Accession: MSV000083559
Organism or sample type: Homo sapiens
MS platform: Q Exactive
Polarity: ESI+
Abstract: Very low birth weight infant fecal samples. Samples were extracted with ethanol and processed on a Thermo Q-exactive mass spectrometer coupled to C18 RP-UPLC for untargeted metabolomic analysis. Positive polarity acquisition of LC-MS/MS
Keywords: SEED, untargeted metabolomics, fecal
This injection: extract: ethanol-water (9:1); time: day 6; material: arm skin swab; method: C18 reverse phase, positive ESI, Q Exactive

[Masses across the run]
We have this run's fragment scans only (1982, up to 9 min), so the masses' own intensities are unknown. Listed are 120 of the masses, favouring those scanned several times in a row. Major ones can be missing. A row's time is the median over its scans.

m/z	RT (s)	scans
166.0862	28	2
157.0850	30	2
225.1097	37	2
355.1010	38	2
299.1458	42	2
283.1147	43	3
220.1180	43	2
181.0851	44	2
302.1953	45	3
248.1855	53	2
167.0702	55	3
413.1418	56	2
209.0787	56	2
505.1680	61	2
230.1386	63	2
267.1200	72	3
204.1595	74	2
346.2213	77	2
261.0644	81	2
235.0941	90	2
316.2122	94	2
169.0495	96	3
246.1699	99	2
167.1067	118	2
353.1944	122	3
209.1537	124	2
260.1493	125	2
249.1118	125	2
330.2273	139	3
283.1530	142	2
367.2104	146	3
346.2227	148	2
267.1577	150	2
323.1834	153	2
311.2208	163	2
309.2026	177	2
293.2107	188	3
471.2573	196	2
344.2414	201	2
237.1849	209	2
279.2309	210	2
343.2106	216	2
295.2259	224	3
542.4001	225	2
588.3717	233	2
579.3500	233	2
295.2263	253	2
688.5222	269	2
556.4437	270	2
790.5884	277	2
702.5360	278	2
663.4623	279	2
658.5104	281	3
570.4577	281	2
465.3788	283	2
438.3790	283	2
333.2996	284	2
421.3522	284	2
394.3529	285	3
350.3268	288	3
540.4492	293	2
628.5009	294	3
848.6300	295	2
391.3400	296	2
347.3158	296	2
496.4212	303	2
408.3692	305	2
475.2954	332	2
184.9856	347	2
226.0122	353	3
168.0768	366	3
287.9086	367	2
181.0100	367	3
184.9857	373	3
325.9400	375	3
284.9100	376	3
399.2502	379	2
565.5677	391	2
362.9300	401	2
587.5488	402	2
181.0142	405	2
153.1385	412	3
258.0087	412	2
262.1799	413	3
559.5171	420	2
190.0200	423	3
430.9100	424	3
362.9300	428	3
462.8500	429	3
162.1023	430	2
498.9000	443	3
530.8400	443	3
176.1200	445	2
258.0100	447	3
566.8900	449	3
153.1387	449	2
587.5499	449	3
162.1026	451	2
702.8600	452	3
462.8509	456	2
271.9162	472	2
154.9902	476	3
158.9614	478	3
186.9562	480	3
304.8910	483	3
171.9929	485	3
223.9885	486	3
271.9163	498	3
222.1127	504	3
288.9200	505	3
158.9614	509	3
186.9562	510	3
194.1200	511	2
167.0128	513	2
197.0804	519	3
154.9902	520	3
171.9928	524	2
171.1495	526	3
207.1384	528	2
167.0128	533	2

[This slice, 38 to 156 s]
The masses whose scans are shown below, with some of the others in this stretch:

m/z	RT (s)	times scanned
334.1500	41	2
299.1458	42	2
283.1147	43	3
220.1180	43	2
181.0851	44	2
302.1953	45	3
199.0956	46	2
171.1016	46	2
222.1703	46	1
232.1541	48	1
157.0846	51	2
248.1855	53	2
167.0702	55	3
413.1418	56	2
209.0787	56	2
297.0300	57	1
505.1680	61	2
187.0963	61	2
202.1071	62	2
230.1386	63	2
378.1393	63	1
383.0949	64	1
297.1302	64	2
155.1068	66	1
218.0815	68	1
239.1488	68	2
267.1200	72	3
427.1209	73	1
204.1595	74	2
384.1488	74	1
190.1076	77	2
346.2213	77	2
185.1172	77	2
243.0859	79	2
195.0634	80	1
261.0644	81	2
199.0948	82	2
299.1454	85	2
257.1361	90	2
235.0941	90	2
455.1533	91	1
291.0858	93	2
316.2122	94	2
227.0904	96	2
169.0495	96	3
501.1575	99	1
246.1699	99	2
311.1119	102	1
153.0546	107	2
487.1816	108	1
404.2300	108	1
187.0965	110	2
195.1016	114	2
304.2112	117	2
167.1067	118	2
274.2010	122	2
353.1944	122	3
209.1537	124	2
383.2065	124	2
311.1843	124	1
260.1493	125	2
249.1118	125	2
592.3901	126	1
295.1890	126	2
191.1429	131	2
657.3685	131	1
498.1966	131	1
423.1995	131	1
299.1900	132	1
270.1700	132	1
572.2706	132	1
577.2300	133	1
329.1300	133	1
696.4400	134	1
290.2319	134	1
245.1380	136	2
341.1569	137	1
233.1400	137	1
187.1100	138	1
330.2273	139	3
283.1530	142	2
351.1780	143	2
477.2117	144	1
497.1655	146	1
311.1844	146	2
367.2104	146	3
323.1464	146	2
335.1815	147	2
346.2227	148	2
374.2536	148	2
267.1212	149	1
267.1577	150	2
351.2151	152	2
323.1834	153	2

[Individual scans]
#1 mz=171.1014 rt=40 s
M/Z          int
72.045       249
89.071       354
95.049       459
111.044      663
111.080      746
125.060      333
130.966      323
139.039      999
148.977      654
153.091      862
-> C9H15O3+; most likely C9H14O3 as [M+H]+. No structure assigned.
Peak assignments: 95.049: C6H7O+ loss of C3H8O2; 111.044: C6H7O2+ loss of C3H8O; 111.080: C7H11O+ loss of C2H4O2; 125.060: C7H9O2+ loss of C2H6O; 153.091: C9H13O2+ loss of H2O

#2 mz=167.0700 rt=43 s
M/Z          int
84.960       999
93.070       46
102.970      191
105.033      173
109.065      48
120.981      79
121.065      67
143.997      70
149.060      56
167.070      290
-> Ion formula C9H11O3+; adduct and structure open. Some main peaks are unassigned, so the spectrum may be mixed.

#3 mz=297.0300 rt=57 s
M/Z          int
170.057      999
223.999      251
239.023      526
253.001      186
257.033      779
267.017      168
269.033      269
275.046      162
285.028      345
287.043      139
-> No confident formula. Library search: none.

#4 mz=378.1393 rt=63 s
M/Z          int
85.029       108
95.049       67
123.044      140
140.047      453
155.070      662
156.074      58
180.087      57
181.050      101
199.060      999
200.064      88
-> Glucosyringic acid, COc1cc(C(=O)O)cc(OC)c1OC1OC(CO)C(O)C(O)C1O or a close isomer (C15H20O10, [M+NH4]+). Likely class: Tannins.
Peak assignments: 85.029: C4H5O2+; 95.049: C6H7O+; 123.044: C7H7O2+; 140.047: C7H8O3+•; 155.070: C8H11O3+; 180.087: C6H14NO5+; 181.050: C9H9O4+; 199.060: C9H11O5+
Chance of each structure for C15H20O10 [M+NH4]+: Glucosyringic acid, COc1cc(C(=O)O)cc(OC)c1OC1OC(CO)C(O)C(O)C1O (40%); Benzoic acid + 1O, 2MeO, O-Hex, COc1cc(C(=O)OC2OC(CO)C(O)C(O)C2O)cc(OC)c1O (12%); not listed (48%)

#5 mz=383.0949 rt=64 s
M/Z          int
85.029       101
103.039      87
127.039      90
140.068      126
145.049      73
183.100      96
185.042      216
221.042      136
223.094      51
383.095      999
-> Elutes with scan 4, and the two masses fit one molecule, C15H20O10, as [M+NH4]+ there and [M+Na]+ here. That would make the ion C15H20NaO10+.
Peak assignments: 85.029: C4H5O2+; 103.039: C4H7O3+; 127.039: C6H7O3+; 145.049: C6H9O4+; 183.100: C8H16NaO3+; 185.042: C6H10NaO5+; 221.042: C9H10NaO5+; 223.094: C10H16NaO4+; 383.095: C15H20NaO10+ precursor
Chance of each structure for C15H20O10 [M+Na]+: Glucosyringic acid, COc1cc(C(=O)O)cc(OC)c1OC1OC(CO)C(O)C(O)C1O (6%); Benzoic acid + 1O, 2MeO, O-Hex, COc1cc(C(=O)OC2OC(CO)C(O)C(O)C2O)cc(OC)c1O (4%); not listed (90%)

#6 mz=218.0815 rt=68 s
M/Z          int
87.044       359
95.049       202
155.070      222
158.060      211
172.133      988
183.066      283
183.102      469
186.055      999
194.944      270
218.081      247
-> C12H12NO3+; most likely C12H11NO3 as [M+H]+. No structure assigned.

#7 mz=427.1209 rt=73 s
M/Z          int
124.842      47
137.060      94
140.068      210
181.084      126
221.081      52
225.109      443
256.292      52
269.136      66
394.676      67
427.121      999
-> C17H24NaO11+; most likely C17H24O11 as [M+Na]+. No structure assigned. This ion alone may not settle the call.
Peak assignments: 137.060: C8H9O2+; 181.084: C8H14NaO3+; 221.081: C12H13O4+; 225.109: C10H18NaO4+; 427.121: C17H24NaO11+ precursor

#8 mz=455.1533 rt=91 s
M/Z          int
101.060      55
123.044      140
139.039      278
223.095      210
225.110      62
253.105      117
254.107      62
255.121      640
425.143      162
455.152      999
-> Losses from the precursor: CH2O to 425.143. By mass alone: 139.039 C7H7O3+. No confident formula. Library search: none.

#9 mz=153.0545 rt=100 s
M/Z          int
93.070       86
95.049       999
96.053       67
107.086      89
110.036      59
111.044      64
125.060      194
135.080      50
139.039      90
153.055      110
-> Ion formula C8H9O3+; adduct and structure open. Possibly formed in the source.
Peak assignments: 95.049: C6H7O+ loss of C2H2O2; 111.044: C6H7O2+ loss of C2H2O; 125.060: C7H9O2+ loss of CO; 139.039: C7H7O3+ loss of CH2; 153.055: C8H9O3+ precursor

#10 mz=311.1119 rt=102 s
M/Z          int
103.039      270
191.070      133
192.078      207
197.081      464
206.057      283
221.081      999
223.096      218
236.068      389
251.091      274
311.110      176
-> Formula only (level 4): C15H18O7, [M+H]+.
Peak assignments: 103.039: C4H7O3+; 191.070: C11H11O3+; 192.078: C11H12O3+•; 197.081: C10H13O4+; 206.057: C11H10O4+•; 221.081: C12H13O4+ loss of C3H6O3; 223.096: C12H15O4+ loss of C3H4O3; 236.068: C12H12O5+•; 251.091: C13H15O5+ loss of C2H4O2; 311.110: C15H19O7+ precursor

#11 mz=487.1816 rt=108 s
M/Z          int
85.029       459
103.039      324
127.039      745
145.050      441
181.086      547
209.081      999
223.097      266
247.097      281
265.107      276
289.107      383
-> Ion formula C22H31O12+; adduct and structure open.
Peak assignments: 85.029: C4H5O2+; 103.039: C4H7O3+; 127.039: C6H7O3+; 145.050: C6H9O4+; 181.086: C10H13O3+; 209.081: C11H13O4+; 223.097: C12H15O4+; 247.097: C14H15O4+; 265.107: C14H17O5+; 289.107: C16H17O5+

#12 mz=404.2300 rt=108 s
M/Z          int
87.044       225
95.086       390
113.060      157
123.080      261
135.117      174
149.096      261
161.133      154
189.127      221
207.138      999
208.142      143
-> C19H34NO8+; most likely C19H30O8 as [M+NH4]+. No structure assigned.
Peak assignments: 87.044: C4H7O2+; 95.086: C7H11+; 113.060: C6H9O2+; 123.080: C8H11O+; 135.117: C10H15+; 149.096: C10H13O+; 161.133: C12H17+; 189.127: C13H17O+; 207.138: C13H19O2+

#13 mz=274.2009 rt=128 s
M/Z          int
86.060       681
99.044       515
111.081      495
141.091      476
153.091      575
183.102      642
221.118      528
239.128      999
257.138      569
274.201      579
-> Ion formula probably C14H28NO4+.
Peak assignments: 99.044: C5H7O2+; 111.081: C7H11O+; 141.091: C8H13O2+; 274.201: C14H28NO4+ precursor

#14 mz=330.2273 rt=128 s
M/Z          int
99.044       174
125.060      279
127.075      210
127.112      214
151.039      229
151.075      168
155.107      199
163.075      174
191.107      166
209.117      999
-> C17H32NO5+; most likely C17H28O5 as [M+NH4]+. No structure assigned.
Peak assignments: 99.044: C5H7O2+; 125.060: C7H9O2+; 127.075: C7H11O2+; 127.112: C8H15O+; 151.039: C8H7O3+; 151.075: C9H11O2+; 155.107: C9H15O2+; 163.075: C10H11O2+
Chance of each structure for C17H28O5 [M+NH4]+: Arteether, CCOC1OC2OC3(C)CCC4C(C)CCC(C1C)C24OO3 (22%); not listed (78%)

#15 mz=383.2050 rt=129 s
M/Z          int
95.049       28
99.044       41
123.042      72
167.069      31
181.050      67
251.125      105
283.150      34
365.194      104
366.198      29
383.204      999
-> C18H32NaO7+; most likely C18H32O7 as [M+Na]+. No structure assigned.
Peak assignments: 95.049: C6H7O+; 99.044: C5H7O2+; 123.042: C5H8NaO2+; 167.069: C7H12NaO3+; 181.050: C9H9O4+; 251.125: C12H20NaO4+; 365.194: C18H30NaO6+ loss of H2O; 383.204: C18H32NaO7+ precursor

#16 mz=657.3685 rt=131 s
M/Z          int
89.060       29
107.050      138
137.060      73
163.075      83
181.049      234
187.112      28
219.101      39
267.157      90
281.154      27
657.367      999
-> [M+Na]+ of C28H58O15, probably HO-PEG14-OH, OCCOCCOCCOCCOCCOCCOCCOCCOCCOCCOCCOCCOCCOCCO. A better scan would help confirm this.
Peak assignments: 89.060: C4H9O2+ (*CCOCCO); 107.050: C7H7O+; 137.060: C8H9O2+; 163.075: C10H11O2+; 181.049: C9H9O4+; 187.112: C13H15O+; 219.101: C13H15O3+; 281.154: C19H21O2+; 657.367: C28H58NaO15+ precursor
Chance of each structure for C28H58O15 [M+Na]+: HO-PEG14-OH, OCCOCCOCCOCCOCCOCCOCCOCCOCCOCCOCCOCCOCCOCCO (71%); not listed (29%)

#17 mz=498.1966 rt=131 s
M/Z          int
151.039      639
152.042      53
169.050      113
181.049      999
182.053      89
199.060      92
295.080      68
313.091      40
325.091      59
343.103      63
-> C23H32NO11+; most likely C23H28O11 as [M+NH4]+. No structure assigned. Likely class: Tannins.
Peak assignments: 151.039: C8H7O3+; 169.050: C8H9O4+; 181.049: C9H9O4+; 199.060: C9H11O5+; 295.080: C14H15O7+; 313.091: C14H17O8+; 325.091: C15H17O8+; 343.103: C15H19O9+

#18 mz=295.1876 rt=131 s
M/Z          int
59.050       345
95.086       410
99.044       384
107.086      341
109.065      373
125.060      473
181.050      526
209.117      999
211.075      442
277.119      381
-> C15H28NaO4+; most likely C15H28O4 as [M+Na]+. No structure assigned. This ion alone may not settle the call.
Peak assignments: 59.050: C3H7O+; 95.086: C7H11+; 99.044: C5H7O2+; 107.086: C8H11+; 109.065: C7H9O+; 125.060: C7H9O2+

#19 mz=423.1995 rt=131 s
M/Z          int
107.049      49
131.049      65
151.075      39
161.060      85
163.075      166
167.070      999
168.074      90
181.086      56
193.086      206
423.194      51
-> [M+H]+ of C22H30O8; best candidate, uncertain: 5,5'-Dimethoxysecoisolariciresinol, COc1cc(CC(CO)C(CO)Cc2cc(OC)c(O)c(OC)c2)cc(OC)c1O. Likely class: Dibenzylbutane lignans.
Peak assignments: 107.049: C7H7O+; 131.049: C9H7O+; 161.060: C10H9O2+; 163.075: C10H11O2+; 167.070: C9H11O3+; 181.086: C10H13O3+; 193.086: C11H13O3+
Chance of each structure for C22H30O8 [M+H]+: 5,5'-Dimethoxysecoisolariciresinol, COc1cc(CC(CO)C(CO)Cc2cc(OC)c(O)c(OC)c2)cc(OC)c1O (56%); COc1cc(CC(O)C(O)CC(O)CCc2cc(OC)c(O)c(OC)c2)ccc1O (4%); not listed (40%)

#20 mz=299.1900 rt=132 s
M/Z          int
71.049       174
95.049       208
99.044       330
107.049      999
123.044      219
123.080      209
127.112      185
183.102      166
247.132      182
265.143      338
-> By mass alone: 127.112 C8H15O+, 123.080 C8H11O+, 107.049 C7H7O+, 99.044 C5H7O2+, 95.049 C6H7O+, 71.049 C4H7O+. No confident formula. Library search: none.

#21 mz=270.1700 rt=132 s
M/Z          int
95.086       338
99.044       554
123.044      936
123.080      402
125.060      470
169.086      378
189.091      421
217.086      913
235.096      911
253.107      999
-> Ion formula C14H24NO4+; adduct and structure open. This ion alone may not settle the call.
Peak assignments: 95.086: C7H11+; 99.044: C5H7O2+; 123.044: C7H7O2+; 123.080: C8H11O+; 125.060: C7H9O2+; 169.086: C9H13O3+; 189.091: C12H13O2+

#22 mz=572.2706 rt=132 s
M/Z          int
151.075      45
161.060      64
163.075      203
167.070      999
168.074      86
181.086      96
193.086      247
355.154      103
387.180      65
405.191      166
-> [M+NH4]+ of C27H38O12; a weak lead is Ssioriside, COc1cc(CC(CO)C(COC2OCC(O)C(O)C2O)Cc2cc(OC)c(O)c(OC)c2)cc(OC)c1O or something close to it. Likely class: Lignan glycosides.
Peak assignments: 151.075: C9H11O2+; 161.060: C10H9O2+; 163.075: C10H11O2+; 167.070: C9H11O3+; 181.086: C10H13O3+; 193.086: C11H13O3+; 405.191: C22H29O7+

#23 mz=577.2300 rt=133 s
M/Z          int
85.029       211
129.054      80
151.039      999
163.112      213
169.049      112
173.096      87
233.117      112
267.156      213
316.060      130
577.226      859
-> Ion formula probably C29H37O12+. A better scan would help confirm this.
Peak assignments: 85.029: C4H5O2+; 129.054: C6H9O3+; 151.039: C8H7O3+; 163.112: C11H15O+; 169.049: C8H9O4+; 173.096: C12H13O+; 233.117: C14H17O3+; 577.226: C29H37O12+ precursor

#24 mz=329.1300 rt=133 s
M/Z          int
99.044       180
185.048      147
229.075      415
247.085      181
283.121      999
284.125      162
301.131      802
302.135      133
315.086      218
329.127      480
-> By mass alone: 99.044 C5H7O2+. No confident formula. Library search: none.

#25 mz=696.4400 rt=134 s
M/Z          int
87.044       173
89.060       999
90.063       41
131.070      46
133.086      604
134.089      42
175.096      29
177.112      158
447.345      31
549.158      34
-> [M+NH4]+ of C30H62O16, probably HO-PEG15-OH, OCCOCCOCCOCCOCCOCCOCCOCCOCCOCCOCCOCCOCCOCCOCCO. Likely class: Organooxygen compounds.
Peak assignments: 87.044: C4H7O2+; 89.060: C4H9O2+ (*CCOCCO); 131.070: C6H11O3+; 133.086: C6H13O3+ (*CCOCCOCCO); 177.112: C8H17O4+ (*CCOCCOCCOCCO)
Chance of each structure for C30H62O16 [M+NH4]+: HO-PEG15-OH, OCCOCCOCCOCCOCCOCCOCCOCCOCCOCCOCCOCCOCCOCCOCCO (89%); not listed (11%)

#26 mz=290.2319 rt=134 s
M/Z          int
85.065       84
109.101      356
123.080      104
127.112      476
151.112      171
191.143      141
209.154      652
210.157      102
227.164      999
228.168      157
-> C15H32NO4+; most likely C15H28O4 as [M+NH4]+. No structure assigned.
Peak assignments: 85.065: C5H9O+; 109.101: C8H13+; 123.080: C8H11O+; 127.112: C8H15O+; 151.112: C10H15O+; 191.143: C13H19O+; 209.154: C13H21O2+; 227.164: C13H23O3+

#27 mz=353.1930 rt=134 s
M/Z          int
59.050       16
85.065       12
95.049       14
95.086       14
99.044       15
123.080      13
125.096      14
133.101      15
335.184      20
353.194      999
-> C17H30NaO6+; most likely C17H30O6 as [M+Na]+. No structure assigned.
Peak assignments: 59.050: C3H7O+; 85.065: C5H9O+; 95.049: C6H7O+; 95.086: C7H11+; 99.044: C5H7O2+; 123.080: C8H11O+; 125.096: C8H13O+; 133.101: C10H13+; 335.184: C17H28NaO5+ loss of H2O; 353.194: C17H30NaO6+ precursor

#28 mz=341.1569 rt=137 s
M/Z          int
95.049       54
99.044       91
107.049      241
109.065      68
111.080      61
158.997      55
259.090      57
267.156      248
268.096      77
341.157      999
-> Ion formula probably C15H26NaO7+. This ion alone may not settle the call.
Peak assignments: 95.049: C6H7O+; 99.044: C5H7O2+; 107.049: C7H7O+; 109.065: C7H9O+; 111.080: C7H11O+; 267.156: C13H24NaO4+ loss of C2H2O3; 341.157: C15H26NaO7+ precursor

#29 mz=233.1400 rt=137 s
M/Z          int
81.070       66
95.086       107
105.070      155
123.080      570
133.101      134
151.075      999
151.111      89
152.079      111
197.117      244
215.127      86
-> By mass alone: 95.086 C7H11+, 81.070 C6H9+. No confident formula. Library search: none.

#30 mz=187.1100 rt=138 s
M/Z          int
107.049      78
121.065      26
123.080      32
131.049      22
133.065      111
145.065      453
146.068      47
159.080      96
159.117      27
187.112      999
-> Ion formula C13H15O+; adduct and structure open.
Peak assignments: 107.049: C7H7O+ loss of C6H8; 121.065: C8H9O+ loss of C5H6; 123.080: C8H11O+ loss of C5H4; 131.049: C9H7O+ loss of C4H8; 133.065: C9H9O+ loss of C4H6; 145.065: C10H9O+ loss of C3H6; 159.080: C11H11O+ loss of C2H4; 159.117: C12H15+ loss of CO; 187.112: C13H15O+ precursor

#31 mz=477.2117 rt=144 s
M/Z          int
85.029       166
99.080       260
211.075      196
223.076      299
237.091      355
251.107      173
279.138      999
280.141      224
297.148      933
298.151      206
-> C25H33O9+; most likely C25H32O9 as [M+H]+. No structure assigned.
Peak assignments: 85.029: C4H5O2+; 99.080: C6H11O+; 211.075: C14H11O2+; 223.076: C15H11O2+; 237.091: C16H13O2+; 251.107: C17H15O2+; 279.138: C19H19O2+; 297.148: C19H21O3+

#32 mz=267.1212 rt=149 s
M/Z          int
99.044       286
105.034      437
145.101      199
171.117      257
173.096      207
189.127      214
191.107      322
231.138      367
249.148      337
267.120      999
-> Ion formula probably C12H20NaO5+.
Peak assignments: 99.044: C5H7O2+; 105.034: C7H5O+; 145.101: C11H13+; 173.096: C12H13O+; 191.107: C12H15O2+; 267.120: C12H20NaO5+ precursor

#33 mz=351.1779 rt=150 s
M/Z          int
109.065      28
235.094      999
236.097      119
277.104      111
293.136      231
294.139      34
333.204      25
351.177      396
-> C17H28NaO6+; most likely C17H28O6 as [M+Na]+. No structure assigned.
Peak assignments: 235.094: C11H16NaO4+; 277.104: C13H18NaO5+ loss of C4H10O; 293.136: C14H22NaO5+ loss of C3H6O; 351.177: C17H28NaO6+ precursor

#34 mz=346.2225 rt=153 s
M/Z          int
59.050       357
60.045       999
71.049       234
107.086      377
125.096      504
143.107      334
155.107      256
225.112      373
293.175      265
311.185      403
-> Comes out with scan 33, and the two masses fit one molecule, C17H28O6, as [M+Na]+ there and [M+NH4]+ here. That would make the ion C17H32NO6+.
Peak assignments: 59.050: C3H7O+; 71.049: C4H7O+; 107.086: C8H11+; 125.096: C8H13O+; 143.107: C8H15O2+; 155.107: C9H15O2+; 293.175: C17H25O4+ loss of 2 H2O + NH3; 311.185: C17H27O5+ loss of H2O + NH3

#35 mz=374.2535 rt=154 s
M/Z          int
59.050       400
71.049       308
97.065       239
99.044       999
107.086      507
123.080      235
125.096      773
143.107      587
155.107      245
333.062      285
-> C19H36NO6+; most likely C19H32O6 as [M+NH4]+. No structure assigned.
Peak assignments: 59.050: C3H7O+; 71.049: C4H7O+; 97.065: C6H9O+; 99.044: C5H7O2+; 107.086: C8H11+; 123.080: C8H11O+; 125.096: C8H13O+; 143.107: C8H15O2+; 155.107: C9H15O2+

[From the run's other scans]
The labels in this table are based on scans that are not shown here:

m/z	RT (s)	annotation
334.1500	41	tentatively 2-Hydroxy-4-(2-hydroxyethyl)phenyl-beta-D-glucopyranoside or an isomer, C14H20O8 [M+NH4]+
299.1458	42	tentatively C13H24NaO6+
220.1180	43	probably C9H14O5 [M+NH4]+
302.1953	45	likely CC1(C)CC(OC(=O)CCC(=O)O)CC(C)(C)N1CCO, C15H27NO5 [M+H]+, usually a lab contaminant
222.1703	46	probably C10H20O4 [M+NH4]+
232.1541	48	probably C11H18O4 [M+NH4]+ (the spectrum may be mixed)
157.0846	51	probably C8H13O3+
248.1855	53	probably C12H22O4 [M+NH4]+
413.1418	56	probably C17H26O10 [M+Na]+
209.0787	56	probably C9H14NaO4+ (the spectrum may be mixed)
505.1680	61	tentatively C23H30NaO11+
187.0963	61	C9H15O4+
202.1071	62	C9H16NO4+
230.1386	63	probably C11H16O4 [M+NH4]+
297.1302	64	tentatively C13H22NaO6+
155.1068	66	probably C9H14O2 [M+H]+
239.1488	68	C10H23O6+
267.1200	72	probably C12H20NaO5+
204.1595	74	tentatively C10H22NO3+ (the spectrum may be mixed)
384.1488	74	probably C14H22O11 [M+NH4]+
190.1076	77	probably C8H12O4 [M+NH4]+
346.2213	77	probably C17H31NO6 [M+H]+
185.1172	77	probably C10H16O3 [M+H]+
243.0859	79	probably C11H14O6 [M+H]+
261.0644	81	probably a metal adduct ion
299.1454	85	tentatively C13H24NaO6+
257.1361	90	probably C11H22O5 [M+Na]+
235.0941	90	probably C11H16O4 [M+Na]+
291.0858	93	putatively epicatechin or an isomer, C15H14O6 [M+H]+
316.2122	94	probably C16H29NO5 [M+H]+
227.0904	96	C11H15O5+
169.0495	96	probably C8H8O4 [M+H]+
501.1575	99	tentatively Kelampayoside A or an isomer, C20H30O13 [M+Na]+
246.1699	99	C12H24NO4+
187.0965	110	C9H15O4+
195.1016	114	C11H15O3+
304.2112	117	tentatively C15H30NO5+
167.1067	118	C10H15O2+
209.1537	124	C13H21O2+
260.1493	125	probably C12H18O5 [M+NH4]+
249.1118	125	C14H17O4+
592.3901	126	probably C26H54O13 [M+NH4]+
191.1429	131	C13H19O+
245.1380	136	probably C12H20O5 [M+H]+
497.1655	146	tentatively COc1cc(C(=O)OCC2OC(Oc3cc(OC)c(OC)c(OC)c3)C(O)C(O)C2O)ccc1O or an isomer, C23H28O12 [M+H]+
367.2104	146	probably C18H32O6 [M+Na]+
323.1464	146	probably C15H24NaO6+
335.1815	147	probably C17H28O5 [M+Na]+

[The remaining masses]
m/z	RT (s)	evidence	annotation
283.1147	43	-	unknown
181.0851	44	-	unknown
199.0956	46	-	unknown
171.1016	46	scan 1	probably C9H14O3 [M+H]+
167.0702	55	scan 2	probably C9H11O3+ (the spectrum may be mixed)
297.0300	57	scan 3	unknown
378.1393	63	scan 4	Glucosyringic acid or an isomer, C15H20O10 [M+NH4]+
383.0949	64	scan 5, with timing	probably [M+Na]+ of the molecule that gives 378.1393 (Glucosyringic acid or an isomer)
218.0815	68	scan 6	probably C12H11NO3 [M+H]+
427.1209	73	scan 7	probably C17H24O11 [M+Na]+
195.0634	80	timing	probably [M+Na]+ of the molecule that gives 190.1076 (C8H12O4)
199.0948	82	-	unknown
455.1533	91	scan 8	unknown
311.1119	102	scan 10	probably C15H18O7 [M+H]+
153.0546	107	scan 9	C8H9O3+
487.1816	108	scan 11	C22H31O12+
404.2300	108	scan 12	probably C19H30O8 [M+NH4]+
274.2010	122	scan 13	tentatively C14H28NO4+
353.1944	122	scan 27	probably C17H30O6 [M+Na]+
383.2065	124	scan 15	probably C18H32O7 [M+Na]+
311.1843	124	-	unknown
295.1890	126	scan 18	probably C15H28O4 [M+Na]+
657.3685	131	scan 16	likely HO-PEG14-OH, C28H58O15 [M+Na]+, usually a lab contaminant
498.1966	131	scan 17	probably C23H28O11 [M+NH4]+
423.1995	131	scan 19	tentatively 5,5'-Dimethoxysecoisolariciresinol, C22H30O8 [M+H]+
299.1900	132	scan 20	unknown
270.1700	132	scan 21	probably C14H24NO4+
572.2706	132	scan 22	tentatively Ssioriside or an isomer, C27H38O12 [M+NH4]+
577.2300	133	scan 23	tentatively C29H37O12+
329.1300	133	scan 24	unknown
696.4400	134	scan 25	likely HO-PEG15-OH, C30H62O16 [M+NH4]+, usually a lab contaminant
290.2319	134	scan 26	probably C15H28O4 [M+NH4]+
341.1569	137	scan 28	tentatively C15H26NaO7+
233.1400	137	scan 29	unknown
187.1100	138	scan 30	C13H15O+
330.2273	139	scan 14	probably C17H28O5 [M+NH4]+
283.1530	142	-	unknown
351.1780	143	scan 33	probably C17H28O6 [M+Na]+
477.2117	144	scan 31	probably C25H32O9 [M+H]+
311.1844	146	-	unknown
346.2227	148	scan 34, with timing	probably [M+NH4]+ of the molecule that gives 351.1780 (C17H28O6)
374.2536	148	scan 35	probably C19H32O6 [M+NH4]+
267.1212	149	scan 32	tentatively C12H20NaO5+
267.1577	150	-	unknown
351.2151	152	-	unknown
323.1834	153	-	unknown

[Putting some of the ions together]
- At 63 s, 2 masses probably come from one molecule, Glucosyringic acid or an isomer (C15H20O10): 378.1393 [M+NH4]+ and 383.0949 [M+Na]+.
- At 77 s, 2 masses probably come from one molecule, C8H12O4: 190.1076 [M+NH4]+ and 195.0634 [M+Na]+.
- At 143 s, 2 masses probably come from one molecule, C17H28O6: 351.1780 [M+Na]+ and 346.2227 [M+NH4]+.